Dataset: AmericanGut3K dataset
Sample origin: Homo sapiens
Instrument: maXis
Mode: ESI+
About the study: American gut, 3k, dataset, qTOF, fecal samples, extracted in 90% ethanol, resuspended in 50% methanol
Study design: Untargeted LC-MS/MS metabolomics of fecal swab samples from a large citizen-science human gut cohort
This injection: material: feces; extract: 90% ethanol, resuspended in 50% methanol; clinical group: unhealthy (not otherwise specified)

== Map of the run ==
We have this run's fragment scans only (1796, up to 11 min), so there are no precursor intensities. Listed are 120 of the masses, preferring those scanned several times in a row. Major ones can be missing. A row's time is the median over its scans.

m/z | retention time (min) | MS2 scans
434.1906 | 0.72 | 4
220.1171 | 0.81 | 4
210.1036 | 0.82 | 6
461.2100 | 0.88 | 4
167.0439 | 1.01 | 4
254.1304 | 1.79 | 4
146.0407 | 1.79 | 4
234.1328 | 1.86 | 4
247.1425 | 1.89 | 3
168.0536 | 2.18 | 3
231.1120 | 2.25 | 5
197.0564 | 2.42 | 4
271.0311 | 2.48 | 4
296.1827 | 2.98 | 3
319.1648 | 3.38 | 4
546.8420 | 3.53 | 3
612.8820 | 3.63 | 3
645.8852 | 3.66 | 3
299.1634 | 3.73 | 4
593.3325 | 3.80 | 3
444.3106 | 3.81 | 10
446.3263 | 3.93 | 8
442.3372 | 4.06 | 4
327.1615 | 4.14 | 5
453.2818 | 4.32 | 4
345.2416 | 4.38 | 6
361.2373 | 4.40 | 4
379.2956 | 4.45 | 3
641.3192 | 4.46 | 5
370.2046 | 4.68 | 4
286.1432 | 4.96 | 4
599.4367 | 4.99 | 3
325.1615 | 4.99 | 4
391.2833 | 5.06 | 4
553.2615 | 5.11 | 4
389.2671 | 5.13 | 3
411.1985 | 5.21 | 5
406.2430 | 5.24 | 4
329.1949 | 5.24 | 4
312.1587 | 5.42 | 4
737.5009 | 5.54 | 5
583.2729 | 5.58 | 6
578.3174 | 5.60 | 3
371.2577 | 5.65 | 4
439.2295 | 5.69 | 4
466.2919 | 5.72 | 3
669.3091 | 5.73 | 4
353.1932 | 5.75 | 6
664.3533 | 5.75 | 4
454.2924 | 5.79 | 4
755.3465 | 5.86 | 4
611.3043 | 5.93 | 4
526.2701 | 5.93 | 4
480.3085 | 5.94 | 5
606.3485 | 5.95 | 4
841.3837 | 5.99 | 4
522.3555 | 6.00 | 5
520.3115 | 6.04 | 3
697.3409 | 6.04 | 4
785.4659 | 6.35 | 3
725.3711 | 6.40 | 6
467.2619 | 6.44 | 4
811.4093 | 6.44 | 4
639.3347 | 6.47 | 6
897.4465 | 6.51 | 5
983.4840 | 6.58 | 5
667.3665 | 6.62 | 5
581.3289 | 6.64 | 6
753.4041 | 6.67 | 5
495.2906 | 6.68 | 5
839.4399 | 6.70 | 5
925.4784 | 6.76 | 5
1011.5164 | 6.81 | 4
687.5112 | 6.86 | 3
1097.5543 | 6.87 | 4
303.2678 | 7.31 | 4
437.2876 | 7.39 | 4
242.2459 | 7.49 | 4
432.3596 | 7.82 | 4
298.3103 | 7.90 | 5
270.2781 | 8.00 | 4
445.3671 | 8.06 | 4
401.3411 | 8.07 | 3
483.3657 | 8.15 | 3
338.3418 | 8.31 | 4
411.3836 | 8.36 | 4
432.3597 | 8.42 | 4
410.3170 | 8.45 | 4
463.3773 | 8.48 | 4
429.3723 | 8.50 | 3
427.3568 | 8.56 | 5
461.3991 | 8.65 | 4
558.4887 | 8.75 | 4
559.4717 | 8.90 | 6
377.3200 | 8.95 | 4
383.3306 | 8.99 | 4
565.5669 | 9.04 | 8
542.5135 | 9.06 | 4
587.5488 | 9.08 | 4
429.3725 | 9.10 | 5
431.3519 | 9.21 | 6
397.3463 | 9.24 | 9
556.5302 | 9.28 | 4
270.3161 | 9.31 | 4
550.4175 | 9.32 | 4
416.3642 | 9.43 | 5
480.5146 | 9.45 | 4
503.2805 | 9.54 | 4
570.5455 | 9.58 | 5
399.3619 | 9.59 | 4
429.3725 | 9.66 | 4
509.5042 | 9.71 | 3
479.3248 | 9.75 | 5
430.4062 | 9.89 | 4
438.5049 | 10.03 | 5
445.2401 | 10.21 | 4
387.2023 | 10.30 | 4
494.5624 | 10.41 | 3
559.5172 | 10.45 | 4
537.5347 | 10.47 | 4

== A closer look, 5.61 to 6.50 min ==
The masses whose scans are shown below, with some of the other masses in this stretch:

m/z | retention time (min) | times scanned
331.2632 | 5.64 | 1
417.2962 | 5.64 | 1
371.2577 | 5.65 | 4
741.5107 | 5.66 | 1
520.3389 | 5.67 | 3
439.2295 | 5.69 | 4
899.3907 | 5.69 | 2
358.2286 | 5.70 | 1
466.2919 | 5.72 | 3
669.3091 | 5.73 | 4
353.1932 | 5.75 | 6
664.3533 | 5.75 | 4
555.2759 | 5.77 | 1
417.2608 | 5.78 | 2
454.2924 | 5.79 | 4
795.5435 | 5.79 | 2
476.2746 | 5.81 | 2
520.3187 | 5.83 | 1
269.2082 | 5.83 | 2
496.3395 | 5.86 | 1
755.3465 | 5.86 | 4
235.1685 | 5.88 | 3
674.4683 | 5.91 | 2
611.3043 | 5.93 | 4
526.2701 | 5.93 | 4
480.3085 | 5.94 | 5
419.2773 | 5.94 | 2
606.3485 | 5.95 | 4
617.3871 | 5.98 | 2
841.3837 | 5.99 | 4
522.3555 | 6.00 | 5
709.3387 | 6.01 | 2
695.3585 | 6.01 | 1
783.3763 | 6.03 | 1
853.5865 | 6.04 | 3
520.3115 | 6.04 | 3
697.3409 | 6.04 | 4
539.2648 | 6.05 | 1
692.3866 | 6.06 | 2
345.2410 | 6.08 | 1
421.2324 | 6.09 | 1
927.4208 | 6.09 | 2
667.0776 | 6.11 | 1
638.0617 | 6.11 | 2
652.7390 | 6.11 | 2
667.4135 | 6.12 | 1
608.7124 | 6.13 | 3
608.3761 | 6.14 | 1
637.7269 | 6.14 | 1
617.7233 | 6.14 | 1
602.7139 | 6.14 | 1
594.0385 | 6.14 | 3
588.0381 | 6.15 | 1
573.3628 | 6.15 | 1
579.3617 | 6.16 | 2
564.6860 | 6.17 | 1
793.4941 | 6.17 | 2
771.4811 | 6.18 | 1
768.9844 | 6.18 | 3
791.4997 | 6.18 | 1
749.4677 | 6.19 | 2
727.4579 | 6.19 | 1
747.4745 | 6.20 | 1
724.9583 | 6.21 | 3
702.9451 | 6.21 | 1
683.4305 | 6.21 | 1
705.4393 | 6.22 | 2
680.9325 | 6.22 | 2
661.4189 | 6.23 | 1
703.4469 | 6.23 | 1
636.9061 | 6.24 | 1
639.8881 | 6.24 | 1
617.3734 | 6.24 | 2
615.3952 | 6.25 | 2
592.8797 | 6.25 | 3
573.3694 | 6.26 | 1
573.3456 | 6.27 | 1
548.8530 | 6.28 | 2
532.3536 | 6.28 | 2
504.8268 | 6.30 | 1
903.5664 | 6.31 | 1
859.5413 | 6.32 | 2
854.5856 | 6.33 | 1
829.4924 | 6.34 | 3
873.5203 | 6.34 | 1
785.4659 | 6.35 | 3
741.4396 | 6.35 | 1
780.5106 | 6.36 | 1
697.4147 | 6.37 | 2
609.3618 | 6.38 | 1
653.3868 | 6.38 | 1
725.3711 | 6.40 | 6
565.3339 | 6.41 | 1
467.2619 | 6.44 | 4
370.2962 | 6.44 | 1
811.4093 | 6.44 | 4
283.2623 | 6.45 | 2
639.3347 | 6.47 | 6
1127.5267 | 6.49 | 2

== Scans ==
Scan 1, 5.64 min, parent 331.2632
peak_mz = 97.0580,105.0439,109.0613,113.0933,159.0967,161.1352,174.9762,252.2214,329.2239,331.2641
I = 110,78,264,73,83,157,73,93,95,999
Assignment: Tentative composition C22H35O2+.

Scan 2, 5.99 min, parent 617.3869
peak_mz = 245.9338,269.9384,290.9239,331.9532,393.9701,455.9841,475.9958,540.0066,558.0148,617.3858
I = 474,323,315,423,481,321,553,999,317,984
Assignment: Tentative composition C30H58NaO11+. This spectrum alone may not be enough to confirm it. Some main peaks are unassigned, so the spectrum may be mixed.

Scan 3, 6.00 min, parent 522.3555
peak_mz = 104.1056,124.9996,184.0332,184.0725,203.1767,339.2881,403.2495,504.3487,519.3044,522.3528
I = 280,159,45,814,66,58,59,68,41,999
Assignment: Fragments are those of a lysophosphatidylcholine. Mass fits LPC 18:1, C26H52NO7P, as [M+H]+. The chain is known only by its carbons and double bonds.
Annotated peaks: 124.9996 C2H6O4P+; 184.0725 C5H15NO4P+; 339.2881 C21H39O3+; 522.3528 C26H53NO7P+ (precursor)

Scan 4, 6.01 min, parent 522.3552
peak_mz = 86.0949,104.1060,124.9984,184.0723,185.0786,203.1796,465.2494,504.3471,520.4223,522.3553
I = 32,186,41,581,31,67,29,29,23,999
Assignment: LPC 18:1, C26H52NO7P, [M+H]+; lysophosphatidylcholine by its class-specific fragments.
Annotated peaks: 104.1060 C5H14NO+; 184.0723 C5H15NO4P+; 203.1796 C15H23+; 522.3553 C26H53NO7P+ (precursor)

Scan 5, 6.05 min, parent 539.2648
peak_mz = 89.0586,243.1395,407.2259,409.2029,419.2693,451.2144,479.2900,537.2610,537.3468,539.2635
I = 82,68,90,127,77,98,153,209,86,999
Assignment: Low-mass fragments fit 89.0586 C4H9O2+. No confident formula. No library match.

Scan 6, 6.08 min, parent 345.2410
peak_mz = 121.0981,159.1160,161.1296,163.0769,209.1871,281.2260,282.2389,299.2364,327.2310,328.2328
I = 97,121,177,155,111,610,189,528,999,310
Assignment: Tentative composition C22H33O3+. A better scan would help confirm this.
Annotated peaks: 159.1160 C12H15+; 281.2260 C21H29+ (loss of CH2O2 + H2O); 299.2364 C21H31O+ (loss of CH2O2); 327.2310 C22H31O2+ (loss of H2O)

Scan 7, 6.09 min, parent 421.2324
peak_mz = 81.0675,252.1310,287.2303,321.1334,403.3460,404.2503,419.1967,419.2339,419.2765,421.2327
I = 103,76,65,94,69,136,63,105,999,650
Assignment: Ion formula C18H39NaO7P+; adduct and structure open. A better scan would help confirm this. Some main peaks are unassigned, so the spectrum may be mixed.

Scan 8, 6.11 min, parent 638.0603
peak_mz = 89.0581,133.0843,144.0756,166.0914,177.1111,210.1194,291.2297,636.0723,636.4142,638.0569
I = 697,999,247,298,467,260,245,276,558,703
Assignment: Low-mass fragments fit 144.0756 C5H10N3O2+. No confident formula. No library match.

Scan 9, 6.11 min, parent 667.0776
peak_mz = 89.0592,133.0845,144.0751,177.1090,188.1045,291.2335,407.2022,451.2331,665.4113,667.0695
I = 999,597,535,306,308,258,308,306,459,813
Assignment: Low-mass fragments fit 89.0592 C4H9O2+. No confident formula. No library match.

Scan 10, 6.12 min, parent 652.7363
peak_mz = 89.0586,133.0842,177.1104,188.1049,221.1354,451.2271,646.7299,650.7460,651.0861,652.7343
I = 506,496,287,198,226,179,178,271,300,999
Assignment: Low-mass fragments fit 89.0586 C4H9O2+. No confident formula. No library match.

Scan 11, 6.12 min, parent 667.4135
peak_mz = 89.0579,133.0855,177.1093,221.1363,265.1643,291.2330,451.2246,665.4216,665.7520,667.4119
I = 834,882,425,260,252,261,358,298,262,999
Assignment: No confident formula. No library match.

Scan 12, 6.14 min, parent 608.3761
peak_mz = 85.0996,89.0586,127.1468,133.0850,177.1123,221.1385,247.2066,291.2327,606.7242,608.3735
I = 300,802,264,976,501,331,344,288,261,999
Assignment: Low-mass fragments fit 127.1468 C9H19+, 89.0586 C4H9O2+. No confident formula. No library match.

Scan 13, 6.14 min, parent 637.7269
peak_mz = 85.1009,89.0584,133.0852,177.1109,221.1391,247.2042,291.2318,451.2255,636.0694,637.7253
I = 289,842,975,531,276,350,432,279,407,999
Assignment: Low-mass fragments fit 85.1009 C6H13+. No confident formula. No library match.

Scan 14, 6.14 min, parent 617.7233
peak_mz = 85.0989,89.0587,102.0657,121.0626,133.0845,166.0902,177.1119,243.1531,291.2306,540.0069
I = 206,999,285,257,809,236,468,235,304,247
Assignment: Low-mass fragments fit 102.0657 C3H8N3O+, 89.0587 C4H9O2+. No confident formula. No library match.

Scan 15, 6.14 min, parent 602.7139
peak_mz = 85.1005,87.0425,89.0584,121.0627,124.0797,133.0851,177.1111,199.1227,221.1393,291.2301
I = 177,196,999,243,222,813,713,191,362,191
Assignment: Low-mass fragments fit 85.1005 C6H13+. No confident formula. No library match.

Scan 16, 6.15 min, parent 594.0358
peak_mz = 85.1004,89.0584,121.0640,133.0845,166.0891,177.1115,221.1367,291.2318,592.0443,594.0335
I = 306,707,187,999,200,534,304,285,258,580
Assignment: Low-mass fragments fit 85.1004 C6H13+. No confident formula. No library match.

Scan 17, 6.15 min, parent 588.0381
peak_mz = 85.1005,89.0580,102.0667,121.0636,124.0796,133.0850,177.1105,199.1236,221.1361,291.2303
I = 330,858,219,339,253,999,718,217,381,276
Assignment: Low-mass fragments fit 85.1005 C6H13+. No confident formula. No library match.

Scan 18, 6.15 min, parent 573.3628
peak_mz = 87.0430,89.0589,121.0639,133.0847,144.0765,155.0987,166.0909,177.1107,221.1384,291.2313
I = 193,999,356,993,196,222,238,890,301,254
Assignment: C30H53O10+; most likely C30H52O10 as [M+H]+. No structure assigned.
Annotated peaks: 87.0430 C4H7O2+; 89.0589 C4H9O2+; 121.0639 C8H9O+; 133.0847 C6H13O3+; 177.1107 C8H17O4+; 221.1384 C10H21O5+; 291.2313 C19H31O2+

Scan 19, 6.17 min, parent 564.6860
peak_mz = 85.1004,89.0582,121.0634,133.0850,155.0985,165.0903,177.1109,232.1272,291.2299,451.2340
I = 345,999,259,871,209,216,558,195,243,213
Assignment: Low-mass fragments fit 85.1004 C6H13+. No confident formula. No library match.

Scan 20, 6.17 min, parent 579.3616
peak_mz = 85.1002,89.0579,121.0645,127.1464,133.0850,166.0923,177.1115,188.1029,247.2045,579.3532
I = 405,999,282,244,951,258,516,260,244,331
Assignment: Low-mass fragments fit 85.1002 C6H13+. No confident formula. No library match.

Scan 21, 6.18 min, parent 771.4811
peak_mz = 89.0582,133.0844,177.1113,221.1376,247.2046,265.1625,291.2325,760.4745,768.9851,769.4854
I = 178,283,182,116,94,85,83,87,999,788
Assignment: Tentative composition C39H72NaO13+. A better scan would help confirm this.

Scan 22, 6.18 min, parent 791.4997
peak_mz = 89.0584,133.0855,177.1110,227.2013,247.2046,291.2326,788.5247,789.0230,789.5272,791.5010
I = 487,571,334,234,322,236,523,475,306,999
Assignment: No confident formula. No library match.

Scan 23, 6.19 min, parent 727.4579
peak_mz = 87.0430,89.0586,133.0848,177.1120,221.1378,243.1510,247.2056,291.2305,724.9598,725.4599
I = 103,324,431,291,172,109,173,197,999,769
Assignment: Tentative composition C37H68NaO12+. Another ion of the same compound would help confirm this.

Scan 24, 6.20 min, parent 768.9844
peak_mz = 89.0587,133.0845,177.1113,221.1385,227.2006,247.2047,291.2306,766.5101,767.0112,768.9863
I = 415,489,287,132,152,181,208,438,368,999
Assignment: Low-mass fragments fit 89.0587 C4H9O2+. No confident formula. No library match.

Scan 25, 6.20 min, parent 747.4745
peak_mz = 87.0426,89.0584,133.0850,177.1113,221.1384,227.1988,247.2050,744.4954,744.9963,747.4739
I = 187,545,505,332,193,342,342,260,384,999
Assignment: No confident formula. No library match.

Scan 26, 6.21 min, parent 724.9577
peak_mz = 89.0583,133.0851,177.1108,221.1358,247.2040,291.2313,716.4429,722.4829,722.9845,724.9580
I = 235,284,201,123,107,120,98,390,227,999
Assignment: No confident formula. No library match.

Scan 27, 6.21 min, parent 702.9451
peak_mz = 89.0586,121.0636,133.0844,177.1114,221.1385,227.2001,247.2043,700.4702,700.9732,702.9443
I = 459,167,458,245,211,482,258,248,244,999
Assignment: Low-mass fragments fit 89.0586 C4H9O2+. No confident formula. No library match.

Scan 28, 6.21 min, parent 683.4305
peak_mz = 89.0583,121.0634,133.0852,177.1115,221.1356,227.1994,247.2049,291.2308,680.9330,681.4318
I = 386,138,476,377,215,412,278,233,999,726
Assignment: No confident formula. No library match.

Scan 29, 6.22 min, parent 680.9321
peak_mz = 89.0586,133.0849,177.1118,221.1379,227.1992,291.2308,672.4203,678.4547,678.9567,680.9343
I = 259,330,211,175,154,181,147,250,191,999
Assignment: Low-mass fragments fit 89.0586 C4H9O2+. No confident formula. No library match.

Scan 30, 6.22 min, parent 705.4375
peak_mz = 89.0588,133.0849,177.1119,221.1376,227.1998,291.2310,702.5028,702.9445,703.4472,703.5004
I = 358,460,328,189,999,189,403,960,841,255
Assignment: Low-mass fragments fit 89.0588 C4H9O2+. No confident formula. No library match.

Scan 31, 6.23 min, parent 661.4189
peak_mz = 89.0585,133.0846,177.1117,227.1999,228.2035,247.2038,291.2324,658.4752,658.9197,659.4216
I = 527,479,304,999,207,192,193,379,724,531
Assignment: Low-mass fragments fit 89.0585 C4H9O2+. No confident formula. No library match.

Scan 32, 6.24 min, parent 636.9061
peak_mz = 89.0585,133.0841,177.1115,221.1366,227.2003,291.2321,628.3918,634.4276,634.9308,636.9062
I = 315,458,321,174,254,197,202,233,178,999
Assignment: Low-mass fragments fit 89.0585 C4H9O2+. No confident formula. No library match.

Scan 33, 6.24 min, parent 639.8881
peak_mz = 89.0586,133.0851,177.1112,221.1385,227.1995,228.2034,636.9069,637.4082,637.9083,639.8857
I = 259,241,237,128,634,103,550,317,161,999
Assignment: Low-mass fragments fit 89.0586 C4H9O2+. No confident formula. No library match.

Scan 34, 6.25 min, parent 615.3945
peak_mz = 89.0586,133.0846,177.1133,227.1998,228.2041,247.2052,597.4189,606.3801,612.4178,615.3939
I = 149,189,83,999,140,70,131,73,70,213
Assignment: Tentative composition C29H59O13+.
Annotated peaks: 89.0586 C4H9O2+; 133.0846 C6H13O3+; 227.1998 C14H27O2+; 247.2052 C17H27O+; 615.3939 C29H59O13+ (precursor)

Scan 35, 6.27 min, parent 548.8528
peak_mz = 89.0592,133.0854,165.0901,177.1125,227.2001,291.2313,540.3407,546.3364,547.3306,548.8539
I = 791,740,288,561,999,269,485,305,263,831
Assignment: Low-mass fragments fit 89.0592 C4H9O2+. No confident formula. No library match.

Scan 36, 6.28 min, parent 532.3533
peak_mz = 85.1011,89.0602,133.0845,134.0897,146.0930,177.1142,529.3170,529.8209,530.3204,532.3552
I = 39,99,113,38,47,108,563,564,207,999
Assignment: Low-mass fragments fit 89.0602 C4H9O2+, 85.1011 C6H13+. No confident formula. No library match.

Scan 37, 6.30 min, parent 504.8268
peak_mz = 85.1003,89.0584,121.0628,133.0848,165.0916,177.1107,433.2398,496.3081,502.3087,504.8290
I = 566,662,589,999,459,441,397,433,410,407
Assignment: Low-mass fragments fit 165.0916 C10H13O2+, 85.1003 C6H13+. No confident formula. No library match.

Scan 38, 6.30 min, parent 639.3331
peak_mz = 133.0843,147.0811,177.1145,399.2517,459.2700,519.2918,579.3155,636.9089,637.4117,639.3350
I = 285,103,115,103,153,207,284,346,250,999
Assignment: Tentative composition C31H52NaO12+. A better scan would help confirm this.

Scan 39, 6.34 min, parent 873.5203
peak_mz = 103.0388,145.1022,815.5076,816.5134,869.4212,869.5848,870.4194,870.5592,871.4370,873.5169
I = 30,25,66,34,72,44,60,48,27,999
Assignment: Low-mass fragments fit 103.0388 C4H7O3+. No confident formula. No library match.

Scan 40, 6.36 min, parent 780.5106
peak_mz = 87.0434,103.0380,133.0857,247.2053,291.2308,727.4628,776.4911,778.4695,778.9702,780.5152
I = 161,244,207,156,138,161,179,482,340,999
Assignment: Low-mass fragments fit 103.0380 C4H7O3+, 87.0434 C4H7O2+. No confident formula. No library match.

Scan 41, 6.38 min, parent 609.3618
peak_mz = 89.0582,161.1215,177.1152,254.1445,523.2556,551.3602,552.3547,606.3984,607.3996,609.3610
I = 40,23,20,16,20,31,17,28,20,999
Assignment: Tentative composition C31H54NaO10+. Another ion of the same compound would help confirm this.

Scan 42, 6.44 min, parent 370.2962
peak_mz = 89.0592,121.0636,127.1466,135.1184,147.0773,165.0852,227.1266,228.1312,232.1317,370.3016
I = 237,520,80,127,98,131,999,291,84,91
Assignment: Ion formula C21H40NO4+; adduct and structure open.
Annotated peaks: 121.0636 C8H9O+; 227.1266 C12H19O4+

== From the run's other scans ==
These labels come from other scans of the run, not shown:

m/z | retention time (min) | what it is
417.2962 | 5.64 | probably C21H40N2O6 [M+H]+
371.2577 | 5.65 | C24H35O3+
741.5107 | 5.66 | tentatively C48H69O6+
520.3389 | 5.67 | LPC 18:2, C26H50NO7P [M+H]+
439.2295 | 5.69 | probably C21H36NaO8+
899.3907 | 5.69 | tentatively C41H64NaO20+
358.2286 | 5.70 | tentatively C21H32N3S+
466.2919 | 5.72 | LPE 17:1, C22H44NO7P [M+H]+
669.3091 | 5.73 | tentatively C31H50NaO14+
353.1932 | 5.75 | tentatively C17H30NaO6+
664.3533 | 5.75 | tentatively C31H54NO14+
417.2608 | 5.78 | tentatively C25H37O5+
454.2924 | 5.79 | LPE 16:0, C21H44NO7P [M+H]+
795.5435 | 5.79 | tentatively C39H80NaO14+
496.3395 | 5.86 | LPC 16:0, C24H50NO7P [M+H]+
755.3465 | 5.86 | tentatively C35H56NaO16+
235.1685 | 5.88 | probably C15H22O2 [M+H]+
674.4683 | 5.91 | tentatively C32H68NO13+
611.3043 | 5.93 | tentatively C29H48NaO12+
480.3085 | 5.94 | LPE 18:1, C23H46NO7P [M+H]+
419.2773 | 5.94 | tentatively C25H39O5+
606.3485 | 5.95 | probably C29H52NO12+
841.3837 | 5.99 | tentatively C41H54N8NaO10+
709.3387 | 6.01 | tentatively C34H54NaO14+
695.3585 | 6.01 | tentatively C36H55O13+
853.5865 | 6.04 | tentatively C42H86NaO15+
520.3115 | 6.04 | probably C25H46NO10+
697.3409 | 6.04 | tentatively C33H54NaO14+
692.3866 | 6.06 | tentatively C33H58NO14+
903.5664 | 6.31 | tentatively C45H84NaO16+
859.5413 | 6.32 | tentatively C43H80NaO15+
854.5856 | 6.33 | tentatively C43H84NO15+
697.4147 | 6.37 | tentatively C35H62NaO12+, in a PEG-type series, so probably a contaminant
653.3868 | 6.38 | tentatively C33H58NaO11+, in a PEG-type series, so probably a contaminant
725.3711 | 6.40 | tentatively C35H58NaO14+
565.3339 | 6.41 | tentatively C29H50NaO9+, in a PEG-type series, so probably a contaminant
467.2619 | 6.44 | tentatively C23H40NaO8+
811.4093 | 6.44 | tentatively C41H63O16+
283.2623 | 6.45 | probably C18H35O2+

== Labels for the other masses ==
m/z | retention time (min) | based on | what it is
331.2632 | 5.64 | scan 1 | tentatively C22H35O2+
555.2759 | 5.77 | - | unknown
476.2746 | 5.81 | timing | probably [M+Na]+ of the molecule that gives 454.2924 (LPE 16:0)
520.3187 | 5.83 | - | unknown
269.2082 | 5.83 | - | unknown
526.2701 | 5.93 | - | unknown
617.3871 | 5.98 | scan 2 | tentatively C30H58NaO11+ (the spectrum may be mixed)
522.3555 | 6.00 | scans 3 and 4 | LPC 18:1, C26H52NO7P [M+H]+
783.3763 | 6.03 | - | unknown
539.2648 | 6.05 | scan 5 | unknown
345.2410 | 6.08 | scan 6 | tentatively C22H33O3+
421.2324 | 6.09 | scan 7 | probably C18H39NaO7P+ (the spectrum may be mixed)
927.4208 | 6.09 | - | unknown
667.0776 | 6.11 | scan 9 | unknown
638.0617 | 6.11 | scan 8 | unknown
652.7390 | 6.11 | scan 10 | unknown
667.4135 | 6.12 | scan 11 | unknown
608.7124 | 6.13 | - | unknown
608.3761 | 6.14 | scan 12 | unknown
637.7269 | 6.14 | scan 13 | unknown
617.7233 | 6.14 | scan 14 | unknown
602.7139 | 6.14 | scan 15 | unknown
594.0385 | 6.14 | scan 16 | unknown
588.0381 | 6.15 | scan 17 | unknown
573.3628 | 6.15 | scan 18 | probably C30H52O10 [M+H]+
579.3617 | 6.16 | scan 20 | unknown
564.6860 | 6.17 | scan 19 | unknown
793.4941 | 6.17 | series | probably a PEG-type polymer or detergent, one of a series 44.026 Da apart in neutral mass
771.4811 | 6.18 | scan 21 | tentatively C39H72NaO13+, in a PEG-type series, so probably a contaminant
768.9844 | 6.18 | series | probably a PEG-type polymer or detergent, one of a series 44.026 Da apart in neutral mass
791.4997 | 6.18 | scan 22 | unknown
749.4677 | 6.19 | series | probably a PEG-type polymer or detergent, one of a series 44.026 Da apart in neutral mass
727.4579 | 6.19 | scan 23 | tentatively C37H68NaO12+, in a PEG-type series, so probably a contaminant
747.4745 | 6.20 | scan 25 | unknown
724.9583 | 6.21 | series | probably a PEG-type polymer or detergent, one of a series 44.026 Da apart in neutral mass
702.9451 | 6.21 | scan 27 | unknown
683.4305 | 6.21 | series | probably a PEG-type polymer or detergent, one of a series 44.026 Da apart in neutral mass
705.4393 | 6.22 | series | probably a PEG-type polymer or detergent, one of a series 44.026 Da apart in neutral mass
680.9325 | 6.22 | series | probably a PEG-type polymer or detergent, one of a series 44.026 Da apart in neutral mass
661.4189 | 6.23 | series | probably a PEG-type polymer or detergent, one of a series 44.026 Da apart in neutral mass
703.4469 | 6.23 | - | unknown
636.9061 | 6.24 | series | probably a PEG-type polymer or detergent, one of a series 44.026 Da apart in neutral mass
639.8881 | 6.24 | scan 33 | unknown
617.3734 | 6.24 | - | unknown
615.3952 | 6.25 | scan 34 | tentatively C29H59O13+
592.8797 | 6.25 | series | probably a PEG-type polymer or detergent, one of a series 44.026 Da apart in neutral mass
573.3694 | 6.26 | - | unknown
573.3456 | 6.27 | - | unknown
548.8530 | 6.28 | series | probably a PEG-type polymer or detergent, one of a series 44.026 Da apart in neutral mass
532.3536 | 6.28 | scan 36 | unknown
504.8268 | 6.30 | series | probably a PEG-type polymer or detergent, one of a series 44.026 Da apart in neutral mass
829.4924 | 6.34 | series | probably a PEG-type polymer or detergent, one of a series 44.026 Da apart in neutral mass
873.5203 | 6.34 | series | probably a PEG-type polymer or detergent, one of a series 44.026 Da apart in neutral mass
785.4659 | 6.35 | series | probably a PEG-type polymer or detergent, one of a series 44.026 Da apart in neutral mass
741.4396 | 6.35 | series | probably a PEG-type polymer or detergent, one of a series 44.026 Da apart in neutral mass
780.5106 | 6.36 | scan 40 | unknown
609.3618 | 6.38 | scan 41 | tentatively C31H54NaO10+, in a PEG-type series, so probably a contaminant
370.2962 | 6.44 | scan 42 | C21H40NO4+
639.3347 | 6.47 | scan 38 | tentatively C31H52NaO12+
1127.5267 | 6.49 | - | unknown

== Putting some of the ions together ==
- At 5.79 min, 2 masses probably come from one molecule, LPE 16:0 (C21H44NO7P): 454.2924 [M+H]+ and 476.2746 [M+Na]+.